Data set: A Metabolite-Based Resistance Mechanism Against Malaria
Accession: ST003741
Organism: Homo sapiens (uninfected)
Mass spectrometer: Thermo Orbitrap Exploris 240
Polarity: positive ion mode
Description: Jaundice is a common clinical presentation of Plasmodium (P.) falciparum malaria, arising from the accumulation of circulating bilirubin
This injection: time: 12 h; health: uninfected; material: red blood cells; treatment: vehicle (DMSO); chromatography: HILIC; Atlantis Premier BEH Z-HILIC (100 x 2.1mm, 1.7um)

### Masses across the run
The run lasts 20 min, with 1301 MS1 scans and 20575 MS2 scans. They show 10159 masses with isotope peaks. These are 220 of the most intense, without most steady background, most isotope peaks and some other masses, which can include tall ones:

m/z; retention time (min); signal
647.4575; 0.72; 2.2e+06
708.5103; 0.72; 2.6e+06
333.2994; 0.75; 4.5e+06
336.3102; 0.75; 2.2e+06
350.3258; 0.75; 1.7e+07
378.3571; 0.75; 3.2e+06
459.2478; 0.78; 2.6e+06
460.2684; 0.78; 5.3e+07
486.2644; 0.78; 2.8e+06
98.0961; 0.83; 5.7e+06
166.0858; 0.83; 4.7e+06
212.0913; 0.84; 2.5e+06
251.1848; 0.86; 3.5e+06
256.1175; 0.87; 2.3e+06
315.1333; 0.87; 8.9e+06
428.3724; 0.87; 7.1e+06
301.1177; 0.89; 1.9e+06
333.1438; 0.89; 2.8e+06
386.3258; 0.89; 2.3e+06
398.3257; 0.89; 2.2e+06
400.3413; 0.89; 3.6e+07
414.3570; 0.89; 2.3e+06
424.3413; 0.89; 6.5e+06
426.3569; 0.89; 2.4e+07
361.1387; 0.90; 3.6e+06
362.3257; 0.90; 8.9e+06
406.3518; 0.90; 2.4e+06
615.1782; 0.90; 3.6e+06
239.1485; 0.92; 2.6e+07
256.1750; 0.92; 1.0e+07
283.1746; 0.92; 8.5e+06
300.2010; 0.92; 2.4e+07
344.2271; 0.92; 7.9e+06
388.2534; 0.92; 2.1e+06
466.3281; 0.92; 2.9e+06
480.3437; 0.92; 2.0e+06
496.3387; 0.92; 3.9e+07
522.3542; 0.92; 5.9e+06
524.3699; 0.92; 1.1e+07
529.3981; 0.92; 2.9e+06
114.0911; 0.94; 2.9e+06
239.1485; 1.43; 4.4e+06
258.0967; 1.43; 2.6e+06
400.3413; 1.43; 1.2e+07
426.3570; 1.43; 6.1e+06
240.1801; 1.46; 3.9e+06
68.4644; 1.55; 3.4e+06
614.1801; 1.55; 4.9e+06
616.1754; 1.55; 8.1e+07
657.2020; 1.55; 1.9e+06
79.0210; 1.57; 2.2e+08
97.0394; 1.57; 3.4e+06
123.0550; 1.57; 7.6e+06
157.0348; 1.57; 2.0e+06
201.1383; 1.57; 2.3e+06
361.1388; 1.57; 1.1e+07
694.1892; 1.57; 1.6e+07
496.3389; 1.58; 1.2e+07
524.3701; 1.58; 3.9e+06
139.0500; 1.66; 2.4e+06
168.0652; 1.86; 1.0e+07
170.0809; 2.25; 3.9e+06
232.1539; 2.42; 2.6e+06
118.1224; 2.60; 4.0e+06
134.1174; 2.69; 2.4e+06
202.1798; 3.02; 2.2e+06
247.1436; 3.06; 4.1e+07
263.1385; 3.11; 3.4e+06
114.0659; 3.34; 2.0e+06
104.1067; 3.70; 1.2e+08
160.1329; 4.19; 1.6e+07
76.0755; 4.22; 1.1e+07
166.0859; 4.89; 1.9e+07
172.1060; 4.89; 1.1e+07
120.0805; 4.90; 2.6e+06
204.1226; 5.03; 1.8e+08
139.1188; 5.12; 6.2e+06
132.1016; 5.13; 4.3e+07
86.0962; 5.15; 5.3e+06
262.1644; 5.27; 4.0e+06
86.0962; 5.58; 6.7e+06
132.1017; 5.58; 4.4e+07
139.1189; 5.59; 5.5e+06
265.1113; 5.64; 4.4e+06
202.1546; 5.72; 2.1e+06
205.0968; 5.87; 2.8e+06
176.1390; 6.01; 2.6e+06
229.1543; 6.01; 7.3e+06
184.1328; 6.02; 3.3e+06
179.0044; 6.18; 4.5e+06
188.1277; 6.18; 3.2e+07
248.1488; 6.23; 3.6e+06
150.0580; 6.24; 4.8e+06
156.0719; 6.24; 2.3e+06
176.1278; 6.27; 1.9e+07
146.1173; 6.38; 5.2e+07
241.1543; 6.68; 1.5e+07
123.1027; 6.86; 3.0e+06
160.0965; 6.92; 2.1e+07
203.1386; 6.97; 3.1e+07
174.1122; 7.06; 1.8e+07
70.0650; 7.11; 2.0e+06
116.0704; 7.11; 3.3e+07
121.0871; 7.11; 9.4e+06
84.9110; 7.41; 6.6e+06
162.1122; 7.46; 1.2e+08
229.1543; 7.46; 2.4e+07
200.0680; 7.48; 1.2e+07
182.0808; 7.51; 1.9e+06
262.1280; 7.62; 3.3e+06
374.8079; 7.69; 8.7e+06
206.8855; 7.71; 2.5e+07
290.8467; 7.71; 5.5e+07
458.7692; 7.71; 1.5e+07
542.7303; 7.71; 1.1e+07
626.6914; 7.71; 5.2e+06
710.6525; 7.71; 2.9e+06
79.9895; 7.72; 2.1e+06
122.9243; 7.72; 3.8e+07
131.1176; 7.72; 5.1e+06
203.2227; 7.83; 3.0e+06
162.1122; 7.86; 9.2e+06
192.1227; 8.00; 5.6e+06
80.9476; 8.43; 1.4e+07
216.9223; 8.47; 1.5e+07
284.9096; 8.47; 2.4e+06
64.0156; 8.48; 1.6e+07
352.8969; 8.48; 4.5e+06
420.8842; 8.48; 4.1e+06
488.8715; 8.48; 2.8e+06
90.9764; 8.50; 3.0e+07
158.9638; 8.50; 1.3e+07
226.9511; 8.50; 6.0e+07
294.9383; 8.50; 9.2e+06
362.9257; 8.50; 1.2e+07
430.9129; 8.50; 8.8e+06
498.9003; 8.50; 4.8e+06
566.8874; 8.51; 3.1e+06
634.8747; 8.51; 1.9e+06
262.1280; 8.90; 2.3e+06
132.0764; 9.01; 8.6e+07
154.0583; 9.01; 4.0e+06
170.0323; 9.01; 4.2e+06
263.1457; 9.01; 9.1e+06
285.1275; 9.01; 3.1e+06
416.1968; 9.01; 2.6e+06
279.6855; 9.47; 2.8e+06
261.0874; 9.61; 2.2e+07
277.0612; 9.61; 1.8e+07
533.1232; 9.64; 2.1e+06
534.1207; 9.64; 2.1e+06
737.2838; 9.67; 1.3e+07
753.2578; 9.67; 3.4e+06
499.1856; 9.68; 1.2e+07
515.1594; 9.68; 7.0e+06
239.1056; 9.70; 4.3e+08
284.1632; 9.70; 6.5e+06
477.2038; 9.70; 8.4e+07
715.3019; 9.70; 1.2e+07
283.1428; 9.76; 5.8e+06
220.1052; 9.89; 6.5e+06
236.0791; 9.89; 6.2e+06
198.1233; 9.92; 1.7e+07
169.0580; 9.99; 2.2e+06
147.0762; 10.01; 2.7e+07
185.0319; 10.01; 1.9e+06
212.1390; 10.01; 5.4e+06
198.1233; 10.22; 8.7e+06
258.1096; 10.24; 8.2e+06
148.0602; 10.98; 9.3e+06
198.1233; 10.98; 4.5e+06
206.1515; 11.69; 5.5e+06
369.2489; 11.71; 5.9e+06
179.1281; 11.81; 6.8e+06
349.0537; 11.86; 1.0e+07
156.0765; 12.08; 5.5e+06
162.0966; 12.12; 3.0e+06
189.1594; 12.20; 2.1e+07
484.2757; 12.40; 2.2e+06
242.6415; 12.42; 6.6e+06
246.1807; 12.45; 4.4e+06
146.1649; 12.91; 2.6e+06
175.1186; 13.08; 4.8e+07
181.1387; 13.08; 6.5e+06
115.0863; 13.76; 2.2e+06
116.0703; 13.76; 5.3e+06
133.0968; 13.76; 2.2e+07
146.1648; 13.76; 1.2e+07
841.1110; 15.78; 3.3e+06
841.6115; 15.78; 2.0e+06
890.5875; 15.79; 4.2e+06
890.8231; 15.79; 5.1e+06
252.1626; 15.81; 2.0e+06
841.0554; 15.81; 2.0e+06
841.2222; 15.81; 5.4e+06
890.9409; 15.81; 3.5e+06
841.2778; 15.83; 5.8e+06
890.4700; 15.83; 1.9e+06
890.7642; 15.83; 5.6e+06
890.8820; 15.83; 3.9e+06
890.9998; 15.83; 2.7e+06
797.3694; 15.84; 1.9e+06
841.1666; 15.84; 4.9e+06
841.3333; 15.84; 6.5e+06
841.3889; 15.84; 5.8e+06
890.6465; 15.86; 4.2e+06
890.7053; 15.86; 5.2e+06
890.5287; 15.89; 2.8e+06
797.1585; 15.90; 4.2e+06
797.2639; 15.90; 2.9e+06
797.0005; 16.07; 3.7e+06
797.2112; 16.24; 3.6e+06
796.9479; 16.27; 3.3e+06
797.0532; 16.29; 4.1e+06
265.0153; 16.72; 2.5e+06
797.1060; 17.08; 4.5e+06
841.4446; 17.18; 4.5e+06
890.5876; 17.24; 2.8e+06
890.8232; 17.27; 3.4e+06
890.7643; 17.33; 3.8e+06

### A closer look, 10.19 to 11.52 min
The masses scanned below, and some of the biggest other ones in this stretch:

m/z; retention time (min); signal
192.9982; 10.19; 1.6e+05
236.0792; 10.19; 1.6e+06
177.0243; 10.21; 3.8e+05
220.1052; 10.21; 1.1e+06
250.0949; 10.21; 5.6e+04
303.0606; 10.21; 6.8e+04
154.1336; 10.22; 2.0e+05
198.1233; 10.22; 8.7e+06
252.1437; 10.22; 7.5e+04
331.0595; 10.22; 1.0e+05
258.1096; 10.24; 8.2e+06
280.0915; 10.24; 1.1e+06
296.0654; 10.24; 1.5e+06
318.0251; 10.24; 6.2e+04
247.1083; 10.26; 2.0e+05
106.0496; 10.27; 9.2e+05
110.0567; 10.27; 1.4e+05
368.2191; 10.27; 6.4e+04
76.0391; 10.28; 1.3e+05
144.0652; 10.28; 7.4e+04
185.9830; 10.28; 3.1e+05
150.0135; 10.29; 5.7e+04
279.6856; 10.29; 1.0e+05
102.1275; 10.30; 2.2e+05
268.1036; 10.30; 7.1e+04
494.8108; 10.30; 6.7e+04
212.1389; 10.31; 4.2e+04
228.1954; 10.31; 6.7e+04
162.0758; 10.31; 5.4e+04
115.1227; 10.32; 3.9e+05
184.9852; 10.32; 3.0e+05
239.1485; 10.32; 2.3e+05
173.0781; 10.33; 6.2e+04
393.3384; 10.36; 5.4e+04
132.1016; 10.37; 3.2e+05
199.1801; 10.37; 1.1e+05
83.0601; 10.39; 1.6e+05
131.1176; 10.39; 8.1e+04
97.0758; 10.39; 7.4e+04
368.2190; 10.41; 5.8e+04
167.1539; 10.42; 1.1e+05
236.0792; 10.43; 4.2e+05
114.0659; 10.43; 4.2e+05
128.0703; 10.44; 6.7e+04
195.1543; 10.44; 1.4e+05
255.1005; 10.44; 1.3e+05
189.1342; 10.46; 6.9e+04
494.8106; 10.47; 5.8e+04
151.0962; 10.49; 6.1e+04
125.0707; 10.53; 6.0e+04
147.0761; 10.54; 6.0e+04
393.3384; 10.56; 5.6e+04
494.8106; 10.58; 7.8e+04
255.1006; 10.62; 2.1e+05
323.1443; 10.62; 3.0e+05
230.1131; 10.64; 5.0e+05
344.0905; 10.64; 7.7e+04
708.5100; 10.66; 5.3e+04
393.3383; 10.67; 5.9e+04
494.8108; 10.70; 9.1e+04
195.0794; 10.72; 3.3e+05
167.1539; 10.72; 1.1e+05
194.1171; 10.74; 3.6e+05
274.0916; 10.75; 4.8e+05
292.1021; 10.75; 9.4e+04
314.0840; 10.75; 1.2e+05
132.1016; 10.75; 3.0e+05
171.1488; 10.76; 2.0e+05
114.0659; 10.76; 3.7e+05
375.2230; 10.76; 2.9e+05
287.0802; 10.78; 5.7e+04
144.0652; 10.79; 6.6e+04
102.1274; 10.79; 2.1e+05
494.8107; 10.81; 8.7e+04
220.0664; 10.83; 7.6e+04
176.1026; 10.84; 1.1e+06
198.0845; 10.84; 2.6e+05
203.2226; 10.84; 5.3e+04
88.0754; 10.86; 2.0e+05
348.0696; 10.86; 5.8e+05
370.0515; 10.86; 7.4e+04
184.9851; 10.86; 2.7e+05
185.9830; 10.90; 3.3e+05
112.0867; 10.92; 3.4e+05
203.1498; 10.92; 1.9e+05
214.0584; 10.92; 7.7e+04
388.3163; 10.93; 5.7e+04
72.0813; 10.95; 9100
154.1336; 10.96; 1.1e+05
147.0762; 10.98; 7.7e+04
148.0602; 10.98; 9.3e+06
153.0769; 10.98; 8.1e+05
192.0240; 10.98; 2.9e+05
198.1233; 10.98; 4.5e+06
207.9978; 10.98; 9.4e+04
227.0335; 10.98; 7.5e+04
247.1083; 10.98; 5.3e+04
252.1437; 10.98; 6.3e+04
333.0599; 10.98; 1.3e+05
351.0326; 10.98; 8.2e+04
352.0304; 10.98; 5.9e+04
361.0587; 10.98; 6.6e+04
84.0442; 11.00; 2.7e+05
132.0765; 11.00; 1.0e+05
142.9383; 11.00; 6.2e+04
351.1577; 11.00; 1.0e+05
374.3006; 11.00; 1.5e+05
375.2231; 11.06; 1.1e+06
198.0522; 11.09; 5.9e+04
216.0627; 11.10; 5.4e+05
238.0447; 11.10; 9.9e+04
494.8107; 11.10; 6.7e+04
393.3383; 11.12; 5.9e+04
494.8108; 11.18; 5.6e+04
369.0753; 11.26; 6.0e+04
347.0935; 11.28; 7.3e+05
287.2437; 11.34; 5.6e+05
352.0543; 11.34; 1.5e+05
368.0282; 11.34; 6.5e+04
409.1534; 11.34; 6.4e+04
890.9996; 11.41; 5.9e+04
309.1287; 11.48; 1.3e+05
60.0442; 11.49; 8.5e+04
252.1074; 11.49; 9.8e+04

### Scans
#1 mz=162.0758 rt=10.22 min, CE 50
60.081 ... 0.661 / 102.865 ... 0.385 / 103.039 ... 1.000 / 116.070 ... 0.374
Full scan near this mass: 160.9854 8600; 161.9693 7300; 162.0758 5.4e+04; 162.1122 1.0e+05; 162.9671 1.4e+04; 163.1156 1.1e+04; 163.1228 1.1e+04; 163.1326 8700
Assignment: Ion C6H12NO4+, likely [M+H]+ of C6H11NO4; structure open. (p = 0.85) Likely class: Carboxylic acids and derivatives. The spectrum may be mixed.
Possible structures for C6H11NO4 [M+H]+ (probability):
CC(CC(N)C(=O)O)C(=O)O: 0.32
none of these: 0.68
Peak assignments:
116.070 C5H10NO2+
103.039 C4H7O3+
60.081 C3H10N+

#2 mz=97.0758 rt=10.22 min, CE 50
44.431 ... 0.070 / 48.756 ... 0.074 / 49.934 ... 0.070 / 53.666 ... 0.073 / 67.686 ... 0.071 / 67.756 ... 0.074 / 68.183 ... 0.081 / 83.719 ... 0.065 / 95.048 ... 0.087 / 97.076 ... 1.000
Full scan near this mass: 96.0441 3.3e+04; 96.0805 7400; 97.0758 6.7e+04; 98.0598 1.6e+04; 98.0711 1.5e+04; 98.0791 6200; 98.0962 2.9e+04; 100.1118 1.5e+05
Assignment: The ion is C5H9N2+. This scan alone may not settle the call.

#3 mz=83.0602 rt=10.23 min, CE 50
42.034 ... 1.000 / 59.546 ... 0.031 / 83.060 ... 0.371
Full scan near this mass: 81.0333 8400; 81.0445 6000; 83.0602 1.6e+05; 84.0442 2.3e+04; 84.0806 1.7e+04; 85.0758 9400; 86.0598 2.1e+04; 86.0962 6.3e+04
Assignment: The ion is C4H7N2+. This scan alone may not settle the call. (p = 0.98).
Peak assignments:
83.060 C4H7N2+ (precursor)
42.034 C2H4N+

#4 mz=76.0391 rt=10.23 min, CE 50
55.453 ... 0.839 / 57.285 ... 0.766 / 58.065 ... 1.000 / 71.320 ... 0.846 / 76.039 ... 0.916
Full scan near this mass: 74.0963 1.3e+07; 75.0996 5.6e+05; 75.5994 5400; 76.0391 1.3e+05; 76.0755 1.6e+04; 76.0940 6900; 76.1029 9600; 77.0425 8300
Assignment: Best ion formula, uncertain: C2H6NO2+. This scan alone may not settle the call. Much of the strong signal is not assigned to this ion.

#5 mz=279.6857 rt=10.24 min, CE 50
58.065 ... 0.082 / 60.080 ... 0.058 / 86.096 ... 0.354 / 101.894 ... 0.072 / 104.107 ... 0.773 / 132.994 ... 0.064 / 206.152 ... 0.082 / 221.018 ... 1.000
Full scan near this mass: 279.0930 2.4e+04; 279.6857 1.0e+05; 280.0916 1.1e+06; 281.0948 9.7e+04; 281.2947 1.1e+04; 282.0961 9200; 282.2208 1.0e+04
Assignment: By mass alone: 60.080 C3H10N+, 58.065 C3H8N+. The spectrum may be mixed.

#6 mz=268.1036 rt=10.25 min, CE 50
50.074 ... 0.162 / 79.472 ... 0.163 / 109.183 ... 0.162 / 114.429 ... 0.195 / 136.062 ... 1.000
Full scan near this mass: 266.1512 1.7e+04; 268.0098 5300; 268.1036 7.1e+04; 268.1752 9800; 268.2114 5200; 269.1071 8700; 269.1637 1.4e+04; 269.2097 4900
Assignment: The ion is C10H14N5O4+. This scan alone may not settle the call. (p = 0.97).
Possible structures for C10H13N5O4 [M+H]+ (probability):
2-(hydroxymethyl)-5-(2-imino-1H-purin-9-yl)oxolane-3,4-diol, N=c1nc2c(c[nH]1)ncn2C1OC(CO)C(O)C1O: 0.14
2-(6-aminopurin-9-yl)oxane-3,4,5-triol, Nc1ncnc2c1ncn2C1OCC(O)C(O)C1O: 0.04
Adenosine, Nc1ncnc2c1ncn2C1OC(CO)C(O)C1O: 0.03
none of these: 0.79
Peak assignments:
136.062 C5H6N5+

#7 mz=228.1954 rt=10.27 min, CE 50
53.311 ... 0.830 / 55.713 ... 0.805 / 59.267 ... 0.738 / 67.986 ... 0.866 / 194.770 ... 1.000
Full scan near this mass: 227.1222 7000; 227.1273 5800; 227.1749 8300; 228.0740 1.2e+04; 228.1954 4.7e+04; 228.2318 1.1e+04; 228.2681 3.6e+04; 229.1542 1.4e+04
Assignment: Best ion formula, uncertain: C13H26NO2+. This scan alone may not settle the call. Much of the strong signal is not assigned to this ion. The spectrum may be mixed.

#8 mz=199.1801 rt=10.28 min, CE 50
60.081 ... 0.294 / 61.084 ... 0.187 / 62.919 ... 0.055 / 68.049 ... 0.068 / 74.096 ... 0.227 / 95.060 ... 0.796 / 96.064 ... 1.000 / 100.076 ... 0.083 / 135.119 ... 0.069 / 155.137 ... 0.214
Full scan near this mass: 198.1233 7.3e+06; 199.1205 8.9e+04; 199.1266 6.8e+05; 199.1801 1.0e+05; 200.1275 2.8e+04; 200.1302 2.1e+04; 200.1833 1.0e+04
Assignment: Best ion formula, uncertain: C11H23N2O+. The spectrum may be mixed.

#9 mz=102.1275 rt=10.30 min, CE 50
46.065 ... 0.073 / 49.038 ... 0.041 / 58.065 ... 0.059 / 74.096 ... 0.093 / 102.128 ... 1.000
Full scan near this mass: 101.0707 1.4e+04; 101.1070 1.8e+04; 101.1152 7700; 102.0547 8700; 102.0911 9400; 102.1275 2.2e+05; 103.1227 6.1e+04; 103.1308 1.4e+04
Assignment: Likely Triethylamine, CCN(CC)CC (C6H15N, [M+H]+). (p = 0.70). Likely class: Organonitrogen compounds.
Possible structures for C6H15N [M+H]+ (probability):
Triethylamine, CCN(CC)CC: 0.70
none of these: 0.30
Peak assignments:
102.128 C6H16N+ (precursor)
74.096 C4H12N+
58.065 C3H8N+
46.065 C2H8N+

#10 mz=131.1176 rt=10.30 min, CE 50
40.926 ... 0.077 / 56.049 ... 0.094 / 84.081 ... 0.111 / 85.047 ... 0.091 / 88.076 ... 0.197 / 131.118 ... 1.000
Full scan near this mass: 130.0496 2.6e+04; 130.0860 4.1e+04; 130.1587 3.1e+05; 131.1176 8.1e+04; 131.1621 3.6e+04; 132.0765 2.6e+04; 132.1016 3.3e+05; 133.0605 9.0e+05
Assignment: [M+H]+ of C6H14N2O; best candidate, uncertain: 1-Piperazineethanol, OCCN1CCNCC1. (p = 0.59).
Possible structures for C6H14N2O [M+H]+ (probability):
1-Piperazineethanol, OCCN1CCNCC1: 0.59
none of these: 0.41
Peak assignments:
131.118 C6H15N2O+ (precursor)
88.076 C4H10NO+
84.081 C5H10N+
56.049 C3H6N+

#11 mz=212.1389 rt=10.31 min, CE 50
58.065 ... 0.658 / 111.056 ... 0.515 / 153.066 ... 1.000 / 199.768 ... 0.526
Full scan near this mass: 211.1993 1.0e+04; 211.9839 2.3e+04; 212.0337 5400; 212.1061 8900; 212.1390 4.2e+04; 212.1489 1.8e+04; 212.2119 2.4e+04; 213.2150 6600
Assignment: Ion C10H18N3O2+, likely [M+H]+ of C10H17N3O2; structure open. (p = 0.77) The spectrum may be mixed.
Peak assignments:
153.066 C7H9N2O2+
111.056 C5H7N2O+
58.065 C3H8N+

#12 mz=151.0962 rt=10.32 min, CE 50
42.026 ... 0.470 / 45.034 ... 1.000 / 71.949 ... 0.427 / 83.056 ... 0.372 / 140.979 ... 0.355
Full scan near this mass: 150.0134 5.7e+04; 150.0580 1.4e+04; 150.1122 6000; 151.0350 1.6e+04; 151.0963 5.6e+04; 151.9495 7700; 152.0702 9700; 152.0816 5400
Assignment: Ion C6H15O4+, likely [M+H]+ of C6H14O4; structure open. Much of the strong signal is not assigned to this ion.

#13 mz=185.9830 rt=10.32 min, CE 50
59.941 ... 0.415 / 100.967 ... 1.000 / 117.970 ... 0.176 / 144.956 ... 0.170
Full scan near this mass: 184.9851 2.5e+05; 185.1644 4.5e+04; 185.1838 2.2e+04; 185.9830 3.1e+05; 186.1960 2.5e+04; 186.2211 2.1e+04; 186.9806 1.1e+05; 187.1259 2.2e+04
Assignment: Likely inorganic or metal-containing ion. (p = 0.80)

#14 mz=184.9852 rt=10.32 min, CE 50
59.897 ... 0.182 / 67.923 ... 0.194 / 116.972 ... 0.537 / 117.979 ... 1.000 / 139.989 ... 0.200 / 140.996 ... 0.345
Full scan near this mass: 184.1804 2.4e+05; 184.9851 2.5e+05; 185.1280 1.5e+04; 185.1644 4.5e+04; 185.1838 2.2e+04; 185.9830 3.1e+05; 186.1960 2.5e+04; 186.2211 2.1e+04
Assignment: Likely inorganic or metal-containing ion. (p = 0.80)

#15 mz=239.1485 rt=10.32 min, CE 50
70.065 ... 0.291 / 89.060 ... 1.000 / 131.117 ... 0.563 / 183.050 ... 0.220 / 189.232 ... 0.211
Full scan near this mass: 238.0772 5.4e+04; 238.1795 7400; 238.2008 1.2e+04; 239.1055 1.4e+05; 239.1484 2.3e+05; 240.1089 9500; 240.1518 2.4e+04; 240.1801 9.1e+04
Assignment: By mass alone: 131.117 C6H15N2O+, 89.060 C4H9O2+, 70.065 C4H8N+. Possible markers: 89.060 (polyethylene glycol unit), 70.065 (proline immonium).

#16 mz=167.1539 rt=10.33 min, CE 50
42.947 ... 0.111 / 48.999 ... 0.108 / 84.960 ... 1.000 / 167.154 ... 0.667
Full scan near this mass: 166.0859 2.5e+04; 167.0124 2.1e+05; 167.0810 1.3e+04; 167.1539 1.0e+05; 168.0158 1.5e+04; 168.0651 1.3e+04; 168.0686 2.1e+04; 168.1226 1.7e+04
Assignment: Best ion formula, uncertain: C10H19N2+. Much of the strong signal is not assigned to this ion. The spectrum may be mixed.

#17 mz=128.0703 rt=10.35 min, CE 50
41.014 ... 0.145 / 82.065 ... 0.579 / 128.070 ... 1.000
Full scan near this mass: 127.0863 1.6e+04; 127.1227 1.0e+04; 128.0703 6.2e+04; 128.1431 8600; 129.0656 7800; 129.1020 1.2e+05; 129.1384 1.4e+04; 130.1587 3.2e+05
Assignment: The ion is C6H10NO2+. This scan alone may not settle the call. (p = 0.98).
Possible structures (probability):
O=C(O)C1=NCCCC1 as [M+H]+: 0.28
Isoguvacine, O=C(O)C1=CCNCC1 as [M+H]+: 0.06
O=C(O)C1CCC(O)CN1 as [M+H-H2O]+: 0.04
4-Methylene-proline, C=C1CNC(C(=O)O)C1 as [M+H]+: 0.04
none of these: 0.58
Peak assignments:
128.070 C6H10NO2+ (precursor)
82.065 C5H8N+

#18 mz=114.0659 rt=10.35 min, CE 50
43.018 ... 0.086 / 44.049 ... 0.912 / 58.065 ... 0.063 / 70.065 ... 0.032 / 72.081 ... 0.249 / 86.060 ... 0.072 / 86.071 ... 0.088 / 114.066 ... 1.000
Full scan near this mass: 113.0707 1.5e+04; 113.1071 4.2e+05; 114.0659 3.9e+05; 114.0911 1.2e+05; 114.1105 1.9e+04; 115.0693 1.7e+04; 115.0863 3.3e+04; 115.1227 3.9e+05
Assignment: Likely Creatinine, CN1CC(=O)NC1=N (C4H7N3O, [M+H]+). (p = 0.87). Likely class: Carboxylic acids and derivatives.
Possible structures for C4H7N3O [M+H]+ (probability):
Creatinine, CN1CC(=O)NC1=N: 0.87
none of these: 0.13
Peak assignments:
114.066 C4H8N3O+ (precursor)
86.071 C3H8N3+
58.065 C3H8N+
44.049 C2H6N+
43.018 C2H3O+

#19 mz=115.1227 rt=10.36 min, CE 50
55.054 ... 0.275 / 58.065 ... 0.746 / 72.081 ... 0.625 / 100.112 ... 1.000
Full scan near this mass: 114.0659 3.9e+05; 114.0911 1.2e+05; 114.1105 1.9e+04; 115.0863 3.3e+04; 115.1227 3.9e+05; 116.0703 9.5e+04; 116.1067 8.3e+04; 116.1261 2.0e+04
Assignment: The ion is C6H15N2+. (p = 1.00).
Peak assignments:
72.081 C4H10N+
58.065 C3H8N+
55.054 C4H7+

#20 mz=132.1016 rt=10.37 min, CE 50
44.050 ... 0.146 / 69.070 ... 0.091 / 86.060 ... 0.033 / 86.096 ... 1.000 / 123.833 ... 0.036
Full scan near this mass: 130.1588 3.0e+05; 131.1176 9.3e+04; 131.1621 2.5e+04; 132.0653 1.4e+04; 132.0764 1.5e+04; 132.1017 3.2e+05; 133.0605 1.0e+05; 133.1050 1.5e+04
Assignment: [M+H]+ of C6H13NO2; probably Leucine, CC(C)CC(N)C(=O)O or a near isomer. (p = 0.83).
Peak assignments:
86.096 C5H12N+
69.070 C5H9+
44.050 C2H6N+

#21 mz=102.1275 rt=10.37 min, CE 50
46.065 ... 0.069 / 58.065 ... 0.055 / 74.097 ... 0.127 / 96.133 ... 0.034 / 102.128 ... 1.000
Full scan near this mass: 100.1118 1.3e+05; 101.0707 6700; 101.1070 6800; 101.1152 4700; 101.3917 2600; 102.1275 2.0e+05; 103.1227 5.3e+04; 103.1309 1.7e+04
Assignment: Likely Triethylamine, CCN(CC)CC (C6H15N, [M+H]+). (p = 0.71).
Possible structures for C6H15N [M+H]+ (probability):
Triethylamine, CCN(CC)CC: 0.71
none of these: 0.29
Peak assignments:
102.128 C6H16N+ (precursor)
74.097 C4H12N+
58.065 C3H8N+
46.065 C2H8N+

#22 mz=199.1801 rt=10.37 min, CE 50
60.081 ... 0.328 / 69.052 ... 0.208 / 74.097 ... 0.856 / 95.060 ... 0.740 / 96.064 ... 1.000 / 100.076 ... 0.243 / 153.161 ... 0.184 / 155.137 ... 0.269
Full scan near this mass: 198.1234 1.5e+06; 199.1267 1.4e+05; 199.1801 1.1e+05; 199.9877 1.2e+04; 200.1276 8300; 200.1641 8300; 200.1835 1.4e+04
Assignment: Best ion formula, uncertain: C11H23N2O+. (p = 0.54) The spectrum may be mixed.
Peak assignments:
100.076 C5H10NO+
95.060 C5H7N2+
74.097 C4H12N+
60.081 C3H10N+

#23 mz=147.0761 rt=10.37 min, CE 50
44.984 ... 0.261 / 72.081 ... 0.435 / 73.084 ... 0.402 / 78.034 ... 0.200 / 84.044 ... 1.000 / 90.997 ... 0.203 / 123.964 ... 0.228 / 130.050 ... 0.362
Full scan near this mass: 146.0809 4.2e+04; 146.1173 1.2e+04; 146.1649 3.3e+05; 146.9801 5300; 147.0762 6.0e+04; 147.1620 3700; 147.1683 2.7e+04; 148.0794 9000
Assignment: Likely Glutamine, NC(=O)CCC(N)C(=O)O (C5H10N2O3, [M+H]+). (p = 0.86).
Possible structures for C5H10N2O3 [M+H]+ (probability):
Glutamine, NC(=O)CCC(N)C(=O)O: 0.86
none of these: 0.14
Peak assignments:
130.050 C5H8NO3+
84.044 C4H6NO+
72.081 C4H10N+

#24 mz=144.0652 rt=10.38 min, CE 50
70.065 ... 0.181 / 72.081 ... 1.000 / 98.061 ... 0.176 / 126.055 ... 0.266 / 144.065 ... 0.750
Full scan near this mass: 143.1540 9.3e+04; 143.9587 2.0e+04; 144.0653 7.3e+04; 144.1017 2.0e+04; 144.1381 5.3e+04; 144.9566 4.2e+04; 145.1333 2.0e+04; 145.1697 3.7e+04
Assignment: Ion C6H10NO3+, likely [M+H]+ of C6H9NO3; structure open. (p = 0.87) The spectrum may be mixed.
Possible structures for C6H9NO3 [M+H]+ (probability):
Trimethadione, CN1C(=O)OC(C)(C)C1=O: 0.23
none of these: 0.77
Peak assignments:
144.065 C6H10NO3+ (precursor)
126.055 C6H8NO2+
98.061 C5H8NO+
72.081 C4H10N+
70.065 C4H8N+

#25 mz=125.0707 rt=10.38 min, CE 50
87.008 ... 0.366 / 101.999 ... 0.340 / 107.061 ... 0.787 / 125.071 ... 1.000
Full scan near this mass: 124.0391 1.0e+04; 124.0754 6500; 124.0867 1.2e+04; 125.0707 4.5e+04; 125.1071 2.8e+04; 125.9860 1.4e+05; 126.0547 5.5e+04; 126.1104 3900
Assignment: Ion C6H9N2O+, likely [M+H]+ of C6H8N2O; structure open. (p = 0.83).
Possible structures for C6H8N2O [M+H]+ (probability):
(2-amino-3-pyridinyl)methanol, Nc1ncccc1CO: 0.10
4-aminopyridine-3-methanol, Nc1ccncc1CO: 0.06
1,4,5,6-tetrahydrocyclopenta[d]imidazol-5-ol, OC1Cc2nc[nH]c2C1: 0.03
none of these: 0.81
Peak assignments:
125.071 C6H9N2O+ (precursor)
107.061 C6H7N2+

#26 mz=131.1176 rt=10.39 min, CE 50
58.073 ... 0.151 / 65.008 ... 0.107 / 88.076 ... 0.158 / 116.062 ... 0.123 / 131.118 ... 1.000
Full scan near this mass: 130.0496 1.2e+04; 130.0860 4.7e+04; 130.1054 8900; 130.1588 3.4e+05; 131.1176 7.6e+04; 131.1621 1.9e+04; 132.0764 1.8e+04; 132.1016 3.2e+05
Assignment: The ion is C6H15N2O+. Possibly formed in the source.

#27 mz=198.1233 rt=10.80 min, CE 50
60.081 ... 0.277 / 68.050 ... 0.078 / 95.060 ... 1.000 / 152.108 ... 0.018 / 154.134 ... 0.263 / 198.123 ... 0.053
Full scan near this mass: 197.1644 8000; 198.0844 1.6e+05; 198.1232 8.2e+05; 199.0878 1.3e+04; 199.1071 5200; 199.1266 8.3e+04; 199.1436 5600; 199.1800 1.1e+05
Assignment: Likely Hercynine, C[N+](C)(C)C(Cc1cnc[nH]1)C(=O)[O-] (C9H15N3O2, [M+H]+). (p = 0.71).
Possible structures for C9H15N3O2 [M+H]+ (probability):
Hercynine, C[N+](C)(C)C(Cc1cnc[nH]1)C(=O)[O-]: 0.71
none of these: 0.29
Peak assignments:
198.123 C9H16N3O2+ (precursor)
154.134 C8H16N3+
95.060 C5H7N2+
68.050 C4H6N+
60.081 C3H10N+ protonated trimethylamine

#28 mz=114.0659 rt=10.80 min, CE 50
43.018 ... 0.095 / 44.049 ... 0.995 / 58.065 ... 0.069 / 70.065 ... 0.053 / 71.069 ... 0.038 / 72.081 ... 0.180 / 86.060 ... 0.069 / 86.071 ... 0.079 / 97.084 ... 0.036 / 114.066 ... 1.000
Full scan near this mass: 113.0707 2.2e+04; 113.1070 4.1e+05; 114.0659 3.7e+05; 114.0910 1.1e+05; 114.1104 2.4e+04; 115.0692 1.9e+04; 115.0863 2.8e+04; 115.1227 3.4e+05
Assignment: Likely Creatinine, CN1CC(=O)NC1=N (C4H7N3O, [M+H]+). (p = 0.87).
Possible structures for C4H7N3O [M+H]+ (probability):
Creatinine, CN1CC(=O)NC1=N: 0.87
none of these: 0.13
Peak assignments:
114.066 C4H8N3O+ (precursor)
86.071 C3H8N3+
58.065 C3H8N+
44.049 C2H6N+
43.018 C2H3O+

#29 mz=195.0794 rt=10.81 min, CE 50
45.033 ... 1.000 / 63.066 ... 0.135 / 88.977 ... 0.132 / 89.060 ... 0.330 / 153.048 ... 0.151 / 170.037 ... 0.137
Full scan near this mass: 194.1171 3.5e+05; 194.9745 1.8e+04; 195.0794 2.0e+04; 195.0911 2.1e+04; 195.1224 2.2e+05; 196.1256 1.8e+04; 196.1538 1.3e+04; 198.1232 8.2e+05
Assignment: [M+H]+ of C6H14N2O3S; best candidate, uncertain: 2-piperazin-1-ylethanesulfonic acid, O=S(=O)(O)CCN1CCNCC1. This scan alone may not settle the call. (p = 0.62) The spectrum may be mixed.
Possible structures for C6H14N2O3S [M+H]+ (probability):
2-piperazin-1-ylethanesulfonic acid, O=S(=O)(O)CCN1CCNCC1: 0.62
none of these: 0.38
Peak assignments:
89.060 C4H9O2+
45.033 C2H5O+

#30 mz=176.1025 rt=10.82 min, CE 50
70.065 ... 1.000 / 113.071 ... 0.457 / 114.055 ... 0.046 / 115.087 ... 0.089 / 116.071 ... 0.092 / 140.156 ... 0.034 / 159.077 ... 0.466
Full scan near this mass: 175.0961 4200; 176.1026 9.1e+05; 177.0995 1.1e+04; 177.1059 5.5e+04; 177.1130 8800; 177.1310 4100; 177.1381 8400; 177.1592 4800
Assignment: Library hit: Citrulline; C6H13N3O3; [M+H]+; NC(=O)NCCCC(N)C(=O)O.
Peak assignments:
159.077 C6H11N2O3+
116.071 C5H10NO2+ (piece *CCCC(N)C(=O)O)
115.087 C5H11N2O+
114.055 C5H8NO2+
113.071 C5H9N2O+
70.065 C4H8N+

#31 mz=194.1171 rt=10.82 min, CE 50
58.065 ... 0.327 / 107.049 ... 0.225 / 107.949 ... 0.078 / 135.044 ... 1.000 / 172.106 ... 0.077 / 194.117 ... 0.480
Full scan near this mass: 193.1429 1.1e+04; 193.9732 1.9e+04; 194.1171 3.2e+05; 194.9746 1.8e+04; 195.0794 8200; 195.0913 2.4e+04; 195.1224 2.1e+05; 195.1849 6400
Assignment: Mass differences fit C3H9N to 135.044. By mass alone: 107.049 C7H7O+, 58.065 C3H8N+.

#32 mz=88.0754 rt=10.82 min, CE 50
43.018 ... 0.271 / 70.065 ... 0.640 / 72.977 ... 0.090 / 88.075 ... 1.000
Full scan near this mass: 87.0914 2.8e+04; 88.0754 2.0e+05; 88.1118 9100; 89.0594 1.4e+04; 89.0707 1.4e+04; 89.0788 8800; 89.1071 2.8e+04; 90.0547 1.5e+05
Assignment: Ion C4H10NO+, likely [M+H]+ of C4H9NO; structure open. (p = 0.83).
Possible structures for C4H9NO [M+H]+ (probability):
2-(1-Aziridinyl)ethanol, OCCN1CC1: 0.14
none of these: 0.86
Peak assignments:
88.075 C4H10NO+ (precursor)
70.065 C4H8N+
43.018 C2H3O+

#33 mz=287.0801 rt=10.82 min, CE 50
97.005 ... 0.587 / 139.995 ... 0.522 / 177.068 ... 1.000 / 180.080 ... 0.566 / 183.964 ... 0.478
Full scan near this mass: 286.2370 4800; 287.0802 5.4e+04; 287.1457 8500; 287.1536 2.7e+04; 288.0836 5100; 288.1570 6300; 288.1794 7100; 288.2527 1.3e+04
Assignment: [M+H]+ of C9H20O6P2; best candidate, uncertain: CCC1(COP(C)(=O)OC)COP(C)(=O)OC1. This scan alone may not settle the call. (p = 0.51).
Possible structures for C9H20O6P2 [M+H]+ (probability):
CCC1(COP(C)(=O)OC)COP(C)(=O)OC1: 0.51
none of these: 0.49
Peak assignments:
177.068 C7H14O3P+
97.005 CH6O3P+

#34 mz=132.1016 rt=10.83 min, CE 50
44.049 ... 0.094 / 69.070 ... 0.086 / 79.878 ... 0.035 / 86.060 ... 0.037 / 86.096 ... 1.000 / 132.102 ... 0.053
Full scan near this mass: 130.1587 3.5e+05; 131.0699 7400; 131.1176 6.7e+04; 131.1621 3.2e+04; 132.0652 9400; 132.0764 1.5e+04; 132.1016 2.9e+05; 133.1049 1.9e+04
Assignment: [M+H]+ of C6H13NO2; probably Leucine, CC(C)CC(N)C(=O)O or a near isomer. (p = 0.82).
Peak assignments:
132.102 C6H14NO2+ (precursor)
86.096 C5H12N+
69.070 C5H9+
44.049 C2H6N+

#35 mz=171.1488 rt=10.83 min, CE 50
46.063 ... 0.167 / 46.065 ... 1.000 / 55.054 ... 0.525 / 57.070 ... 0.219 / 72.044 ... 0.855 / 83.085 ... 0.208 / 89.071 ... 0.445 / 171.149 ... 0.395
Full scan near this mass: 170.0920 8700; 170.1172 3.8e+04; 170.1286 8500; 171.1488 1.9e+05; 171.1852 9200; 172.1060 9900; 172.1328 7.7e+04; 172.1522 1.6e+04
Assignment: Likely 3-Cyclohexyl-1,1-dimethylurea, CN(C)C(=O)NC1CCCCC1 (C9H18N2O, [M+H]+). (p = 0.87).
Possible structures for C9H18N2O [M+H]+ (probability):
3-Cyclohexyl-1,1-dimethylurea, CN(C)C(=O)NC1CCCCC1: 0.87
none of these: 0.13
Peak assignments:
171.149 C9H19N2O+ (precursor)
89.071 C3H9N2O+
83.085 C6H11+ (piece *C1CCCCC1)
72.044 C3H6NO+
57.070 C4H9+
55.054 C4H7+
46.065 C2H8N+

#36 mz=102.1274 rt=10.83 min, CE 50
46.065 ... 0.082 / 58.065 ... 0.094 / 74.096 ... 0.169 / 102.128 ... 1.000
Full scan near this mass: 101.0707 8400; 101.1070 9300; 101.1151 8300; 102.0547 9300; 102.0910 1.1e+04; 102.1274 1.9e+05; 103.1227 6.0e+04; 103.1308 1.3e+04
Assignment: Likely Triethylamine, CCN(CC)CC (C6H15N, [M+H]+). (p = 0.71).
Possible structures for C6H15N [M+H]+ (probability):
Triethylamine, CCN(CC)CC: 0.71
none of these: 0.29
Peak assignments:
102.128 C6H16N+ (precursor)
74.096 C4H12N+
58.065 C3H8N+
46.065 C2H8N+

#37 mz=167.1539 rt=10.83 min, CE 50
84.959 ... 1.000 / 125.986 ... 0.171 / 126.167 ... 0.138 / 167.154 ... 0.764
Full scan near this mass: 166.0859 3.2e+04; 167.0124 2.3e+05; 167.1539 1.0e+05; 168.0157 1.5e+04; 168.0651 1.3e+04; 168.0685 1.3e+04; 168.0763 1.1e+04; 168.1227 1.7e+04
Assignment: Best ion formula, uncertain: C10H19N2+. Much of the strong signal is not assigned to this ion. The spectrum may be mixed.

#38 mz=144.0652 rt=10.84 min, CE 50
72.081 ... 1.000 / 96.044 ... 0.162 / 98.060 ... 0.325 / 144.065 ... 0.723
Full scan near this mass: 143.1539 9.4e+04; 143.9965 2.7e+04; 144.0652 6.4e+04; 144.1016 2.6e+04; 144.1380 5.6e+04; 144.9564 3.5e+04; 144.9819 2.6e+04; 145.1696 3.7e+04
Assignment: Ion C6H10NO3+, likely [M+H]+ of C6H9NO3; structure open. (p = 0.87) The spectrum may be mixed.
Possible structures for C6H9NO3 [M+H]+ (probability):
Trimethadione, CN1C(=O)OC(C)(C)C1=O: 0.23
none of these: 0.77
Peak assignments:
144.065 C6H10NO3+ (precursor)
98.060 C5H8NO+
96.044 C5H6NO+
72.081 C4H10N+

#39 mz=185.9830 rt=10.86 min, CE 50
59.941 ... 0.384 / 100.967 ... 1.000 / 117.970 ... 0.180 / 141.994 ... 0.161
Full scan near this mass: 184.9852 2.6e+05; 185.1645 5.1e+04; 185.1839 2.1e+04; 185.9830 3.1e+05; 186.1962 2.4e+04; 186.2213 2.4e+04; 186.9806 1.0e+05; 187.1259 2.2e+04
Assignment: Likely inorganic or metal-containing ion. (p = 0.80)

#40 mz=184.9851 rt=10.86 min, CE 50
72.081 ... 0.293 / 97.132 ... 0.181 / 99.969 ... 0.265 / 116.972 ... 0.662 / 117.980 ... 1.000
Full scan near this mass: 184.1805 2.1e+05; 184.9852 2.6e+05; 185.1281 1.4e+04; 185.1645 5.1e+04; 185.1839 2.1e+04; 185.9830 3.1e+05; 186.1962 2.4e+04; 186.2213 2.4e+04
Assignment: Likely inorganic or metal-containing ion. (p = 0.65)

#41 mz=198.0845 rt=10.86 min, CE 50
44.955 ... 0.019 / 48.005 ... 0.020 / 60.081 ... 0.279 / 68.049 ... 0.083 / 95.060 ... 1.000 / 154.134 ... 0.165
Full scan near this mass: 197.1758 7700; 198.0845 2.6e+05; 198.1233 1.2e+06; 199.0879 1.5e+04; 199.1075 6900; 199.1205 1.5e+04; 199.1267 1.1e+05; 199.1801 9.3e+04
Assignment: Elutes with scan 30, and the two masses fit one molecule, C6H13N3O3, as [M+H]+ there and [M+Na]+ here. Likely Citrulline, NC(=O)NCCCC(N)C(=O)O (C6H13N3O3, [M+Na]+). This ion alone may not settle the call. (p = 0.89) The spectrum may be mixed.
Peak assignments:
95.060 C5H7N2+
68.049 C4H6N+
60.081 C3H10N+

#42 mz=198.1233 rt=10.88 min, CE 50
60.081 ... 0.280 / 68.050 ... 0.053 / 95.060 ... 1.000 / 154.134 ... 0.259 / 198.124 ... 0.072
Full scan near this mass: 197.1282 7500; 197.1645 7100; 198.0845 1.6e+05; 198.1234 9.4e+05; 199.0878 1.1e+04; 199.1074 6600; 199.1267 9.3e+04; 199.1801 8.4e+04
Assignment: Likely Hercynine, C[N+](C)(C)C(Cc1cnc[nH]1)C(=O)[O-] (C9H15N3O2, [M+H]+). (p = 0.71).
Possible structures for C9H15N3O2 [M+H]+ (probability):
Hercynine, C[N+](C)(C)C(Cc1cnc[nH]1)C(=O)[O-]: 0.71
none of these: 0.29
Peak assignments:
198.124 C9H16N3O2+ (precursor)
154.134 C8H16N3+
95.060 C5H7N2+
68.050 C4H6N+
60.081 C3H10N+ protonated trimethylamine

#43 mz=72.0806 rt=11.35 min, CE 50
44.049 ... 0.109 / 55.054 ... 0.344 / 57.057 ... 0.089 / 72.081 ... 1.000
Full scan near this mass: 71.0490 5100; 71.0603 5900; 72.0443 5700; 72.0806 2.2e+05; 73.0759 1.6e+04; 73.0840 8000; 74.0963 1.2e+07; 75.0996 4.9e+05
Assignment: Ion C4H10N+, likely [M+H]+ of C4H9N; structure open. (p = 0.91).
Possible structures (probability):
Pyrrolidine, C1CCNC1 as [M+H]+: 0.21
1-amino-2-methylpropan-2-ol, CC(C)(O)CN as [M+H-H2O]+: 0.05
none of these: 0.74
Peak assignments:
72.081 C4H10N+ (precursor)
55.054 C4H7+
44.049 C2H6N+

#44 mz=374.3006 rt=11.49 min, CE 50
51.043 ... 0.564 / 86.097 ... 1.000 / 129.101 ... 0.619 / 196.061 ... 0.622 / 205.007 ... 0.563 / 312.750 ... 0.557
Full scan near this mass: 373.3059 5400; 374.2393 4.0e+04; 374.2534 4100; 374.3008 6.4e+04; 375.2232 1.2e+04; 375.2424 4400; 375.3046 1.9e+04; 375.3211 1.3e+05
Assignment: Best ion formula, uncertain: C19H40N3O4+. This scan alone may not settle the call.

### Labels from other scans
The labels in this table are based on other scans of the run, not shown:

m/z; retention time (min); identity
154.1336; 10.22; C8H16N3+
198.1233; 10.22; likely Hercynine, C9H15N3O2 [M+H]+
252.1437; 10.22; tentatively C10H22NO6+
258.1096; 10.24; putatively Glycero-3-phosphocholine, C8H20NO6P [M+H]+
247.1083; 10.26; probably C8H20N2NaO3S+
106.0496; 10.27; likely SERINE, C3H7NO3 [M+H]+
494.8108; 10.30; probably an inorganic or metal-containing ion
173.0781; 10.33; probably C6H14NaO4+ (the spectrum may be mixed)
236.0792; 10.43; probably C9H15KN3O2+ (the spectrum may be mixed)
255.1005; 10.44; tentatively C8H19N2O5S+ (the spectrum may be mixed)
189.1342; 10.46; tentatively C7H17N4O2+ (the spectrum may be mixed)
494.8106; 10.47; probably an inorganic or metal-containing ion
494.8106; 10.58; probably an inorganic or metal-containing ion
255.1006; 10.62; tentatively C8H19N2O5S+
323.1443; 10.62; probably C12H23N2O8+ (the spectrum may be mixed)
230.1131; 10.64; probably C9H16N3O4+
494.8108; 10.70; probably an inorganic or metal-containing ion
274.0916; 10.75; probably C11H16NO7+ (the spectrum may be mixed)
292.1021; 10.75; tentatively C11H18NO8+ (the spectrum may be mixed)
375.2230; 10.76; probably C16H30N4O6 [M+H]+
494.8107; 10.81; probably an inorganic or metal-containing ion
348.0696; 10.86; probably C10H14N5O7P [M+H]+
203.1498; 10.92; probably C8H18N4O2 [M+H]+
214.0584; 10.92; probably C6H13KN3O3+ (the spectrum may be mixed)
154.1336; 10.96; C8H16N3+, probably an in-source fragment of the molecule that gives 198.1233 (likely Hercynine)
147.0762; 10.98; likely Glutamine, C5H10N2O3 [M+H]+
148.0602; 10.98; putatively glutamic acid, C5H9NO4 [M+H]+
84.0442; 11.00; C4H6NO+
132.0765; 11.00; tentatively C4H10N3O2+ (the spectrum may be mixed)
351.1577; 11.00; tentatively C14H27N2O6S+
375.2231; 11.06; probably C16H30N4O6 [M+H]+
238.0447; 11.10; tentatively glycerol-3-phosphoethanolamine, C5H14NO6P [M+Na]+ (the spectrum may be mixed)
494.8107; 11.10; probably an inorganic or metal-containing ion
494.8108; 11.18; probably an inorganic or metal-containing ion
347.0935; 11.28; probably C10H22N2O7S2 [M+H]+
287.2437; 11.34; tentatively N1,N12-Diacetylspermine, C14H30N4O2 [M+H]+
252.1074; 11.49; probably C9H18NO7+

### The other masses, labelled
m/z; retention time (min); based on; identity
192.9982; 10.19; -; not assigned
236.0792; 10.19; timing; probably [M+K]+ of the molecule that gives 198.1233 (likely Hercynine)
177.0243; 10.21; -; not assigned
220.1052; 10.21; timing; probably [M+Na]+ of the molecule that gives 198.1233 (likely Hercynine)
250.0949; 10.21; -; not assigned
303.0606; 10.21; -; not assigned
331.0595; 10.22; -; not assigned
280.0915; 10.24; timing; probably [M+Na]+ of the molecule that gives 258.1096 (putatively Glycero-3-phosphocholine)
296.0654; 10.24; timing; probably [M+K]+ of the molecule that gives 258.1096 (putatively Glycero-3-phosphocholine)
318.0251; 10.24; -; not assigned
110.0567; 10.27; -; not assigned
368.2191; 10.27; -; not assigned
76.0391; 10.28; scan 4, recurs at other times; tentatively C2H6NO2+ (the spectrum may be mixed) (perhaps background, or a peak's tail)
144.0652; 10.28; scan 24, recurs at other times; probably C6H9NO3 [M+H]+ (the spectrum may be mixed) (perhaps background, or a peak's tail)
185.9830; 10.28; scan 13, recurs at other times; probably an inorganic or metal-containing ion (perhaps background, or a peak's tail)
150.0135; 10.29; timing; probably [M+2Na-H]+ of the molecule that gives 106.0496 (likely SERINE)
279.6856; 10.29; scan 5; not assigned
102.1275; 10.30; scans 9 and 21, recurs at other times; likely Triethylamine, C6H15N [M+H]+, usually a lab contaminant (perhaps background, or a peak's tail)
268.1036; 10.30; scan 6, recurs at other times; probably C10H14N5O4+ (perhaps background, or a peak's tail)
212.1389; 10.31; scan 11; probably C10H17N3O2 [M+H]+ (the spectrum may be mixed)
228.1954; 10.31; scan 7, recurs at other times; tentatively C13H26NO2+ (the spectrum may be mixed) (perhaps background, or a peak's tail)
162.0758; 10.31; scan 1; probably C6H11NO4 [M+H]+ (the spectrum may be mixed)
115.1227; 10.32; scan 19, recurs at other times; C6H15N2+ (perhaps background, or a peak's tail)
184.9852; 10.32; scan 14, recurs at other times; probably an inorganic or metal-containing ion (perhaps background, or a peak's tail)
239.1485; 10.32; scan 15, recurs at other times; not assigned (perhaps background, or a peak's tail)
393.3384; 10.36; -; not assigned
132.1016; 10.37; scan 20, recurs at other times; likely Leucine or an isomer, C6H13NO2 [M+H]+ (perhaps background, or a peak's tail)
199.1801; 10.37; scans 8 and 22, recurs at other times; tentatively C11H23N2O+ (the spectrum may be mixed) (perhaps background, or a peak's tail)
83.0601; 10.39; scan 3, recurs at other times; probably C4H7N2+ (perhaps background, or a peak's tail)
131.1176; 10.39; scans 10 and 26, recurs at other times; tentatively 1-Piperazineethanol, C6H14N2O [M+H]+, usually a lab contaminant (perhaps background, or a peak's tail)
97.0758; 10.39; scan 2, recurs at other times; probably C5H9N2+ (perhaps background, or a peak's tail)
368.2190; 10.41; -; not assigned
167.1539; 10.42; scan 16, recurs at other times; tentatively C10H19N2+ (the spectrum may be mixed) (perhaps background, or a peak's tail)
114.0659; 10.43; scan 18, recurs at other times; likely Creatinine, C4H7N3O [M+H]+ (perhaps background, or a peak's tail)
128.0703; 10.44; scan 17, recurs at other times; probably C6H10NO2+ (perhaps background, or a peak's tail)
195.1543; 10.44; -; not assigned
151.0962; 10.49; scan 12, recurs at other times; probably C6H14O4 [M+H]+ (the spectrum may be mixed) (perhaps background, or a peak's tail)
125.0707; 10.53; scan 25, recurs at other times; probably C6H8N2O [M+H]+ (perhaps background, or a peak's tail)
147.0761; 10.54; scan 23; likely Glutamine, C5H10N2O3 [M+H]+
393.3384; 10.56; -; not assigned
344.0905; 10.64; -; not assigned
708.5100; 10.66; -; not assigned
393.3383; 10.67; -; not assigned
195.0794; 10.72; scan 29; tentatively 2-piperazin-1-ylethanesulfonic acid, C6H14N2O3S [M+H]+ (the spectrum may be mixed), usually a lab contaminant
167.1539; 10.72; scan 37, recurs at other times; tentatively C10H19N2+ (the spectrum may be mixed) (perhaps background, or a peak's tail)
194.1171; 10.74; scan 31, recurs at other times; not assigned (perhaps background, or a peak's tail)
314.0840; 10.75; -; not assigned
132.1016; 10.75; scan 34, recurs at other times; likely Leucine or an isomer, C6H13NO2 [M+H]+ (perhaps background, or a peak's tail)
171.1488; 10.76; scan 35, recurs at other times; likely 3-Cyclohexyl-1,1-dimethylurea, C9H18N2O [M+H]+ (perhaps background, or a peak's tail)
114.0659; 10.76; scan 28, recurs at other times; likely Creatinine, C4H7N3O [M+H]+ (perhaps background, or a peak's tail)
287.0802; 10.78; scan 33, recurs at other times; tentatively CCC1(COP(C)(=O)OC)COP(C)(=O)OC1, C9H20O6P2 [M+H]+, usually a lab contaminant (perhaps background, or a peak's tail)
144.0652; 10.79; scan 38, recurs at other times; probably C6H9NO3 [M+H]+ (the spectrum may be mixed) (perhaps background, or a peak's tail)
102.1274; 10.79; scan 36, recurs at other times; likely Triethylamine, C6H15N [M+H]+, usually a lab contaminant (perhaps background, or a peak's tail)
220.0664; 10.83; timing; probably [M+2Na-H]+ of the molecule that gives 176.1026 (putatively Citrulline)
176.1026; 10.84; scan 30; putatively Citrulline, C6H13N3O3 [M+H]+
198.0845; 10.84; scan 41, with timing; probably [M+Na]+ of the molecule that gives 176.1026 (putatively Citrulline)
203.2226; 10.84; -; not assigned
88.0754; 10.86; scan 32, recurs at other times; probably C4H9NO [M+H]+ (perhaps background, or a peak's tail)
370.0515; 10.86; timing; probably [M+Na]+ of the molecule that gives 348.0696 (C10H14N5O7P)
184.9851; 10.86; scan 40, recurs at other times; probably an inorganic or metal-containing ion (perhaps background, or a peak's tail)
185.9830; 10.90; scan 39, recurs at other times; probably an inorganic or metal-containing ion (perhaps background, or a peak's tail)
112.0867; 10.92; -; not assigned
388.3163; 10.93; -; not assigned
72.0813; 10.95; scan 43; probably C4H9N [M+H]+
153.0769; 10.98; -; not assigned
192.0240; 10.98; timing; probably [M+2Na-H]+ of the molecule that gives 148.0602 (putatively glutamic acid)
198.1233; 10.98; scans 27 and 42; likely Hercynine, C9H15N3O2 [M+H]+
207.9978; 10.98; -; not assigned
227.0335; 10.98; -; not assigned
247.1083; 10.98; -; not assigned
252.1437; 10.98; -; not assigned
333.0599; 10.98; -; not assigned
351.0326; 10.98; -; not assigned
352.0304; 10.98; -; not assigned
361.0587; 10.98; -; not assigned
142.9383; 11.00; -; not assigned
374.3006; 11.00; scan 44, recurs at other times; tentatively C19H40N3O4+ (perhaps background, or a peak's tail)
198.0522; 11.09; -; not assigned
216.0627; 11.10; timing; probably [M+H]+ of the molecule that gives 238.0447 (tentatively glycerol-3-phosphoethanolamine)
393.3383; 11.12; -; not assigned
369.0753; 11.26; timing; probably [M+Na]+ of the molecule that gives 347.0935 (C10H22N2O7S2)
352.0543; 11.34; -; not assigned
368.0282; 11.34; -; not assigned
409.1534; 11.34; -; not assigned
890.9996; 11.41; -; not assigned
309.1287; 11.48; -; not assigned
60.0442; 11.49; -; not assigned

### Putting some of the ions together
- At 10.22 min, 3 masses probably come from one molecule, likely Hercynine (C9H15N3O2): 198.1233 [M+H]+, 220.1052 [M+Na]+ and 236.0792 [M+K]+.
- At 10.24 min, 3 masses probably come from one molecule, putatively Glycero-3-phosphocholine (C8H20NO6P): 258.1096 [M+H]+, 280.0915 [M+Na]+ and 296.0654 [M+K]+.
- At 10.27 min, 2 masses probably come from one molecule, likely SERINE (C3H7NO3): 106.0496 [M+H]+ and 150.0135 [M+2Na-H]+.
- At 10.84 min, 3 masses probably come from one molecule, putatively Citrulline (C6H13N3O3): 176.1026 [M+H]+, 198.0845 [M+Na]+ and 220.0664 [M+2Na-H]+.
- At 10.86 min, 2 masses probably come from one molecule, C10H14N5O7P: 348.0696 [M+H]+ and 370.0515 [M+Na]+.
- At 10.98 min, 2 masses probably come from one molecule, likely Hercynine (C9H15N3O2): 198.1233 [M+H]+ and 154.1336 fragment.
- At 10.98 min, 2 masses probably come from one molecule, putatively glutamic acid (C5H9NO4): 148.0602 [M+H]+ and 192.0240 [M+2Na-H]+.
- At 11.10 min, 2 masses probably come from one molecule, tentatively glycerol-3-phosphoethanolamine (C5H14NO6P): 238.0447 [M+Na]+ and 216.0627 [M+H]+.
- At 11.28 min, 2 masses probably come from one molecule, C10H22N2O7S2: 347.0935 [M+H]+ and 369.0753 [M+Na]+.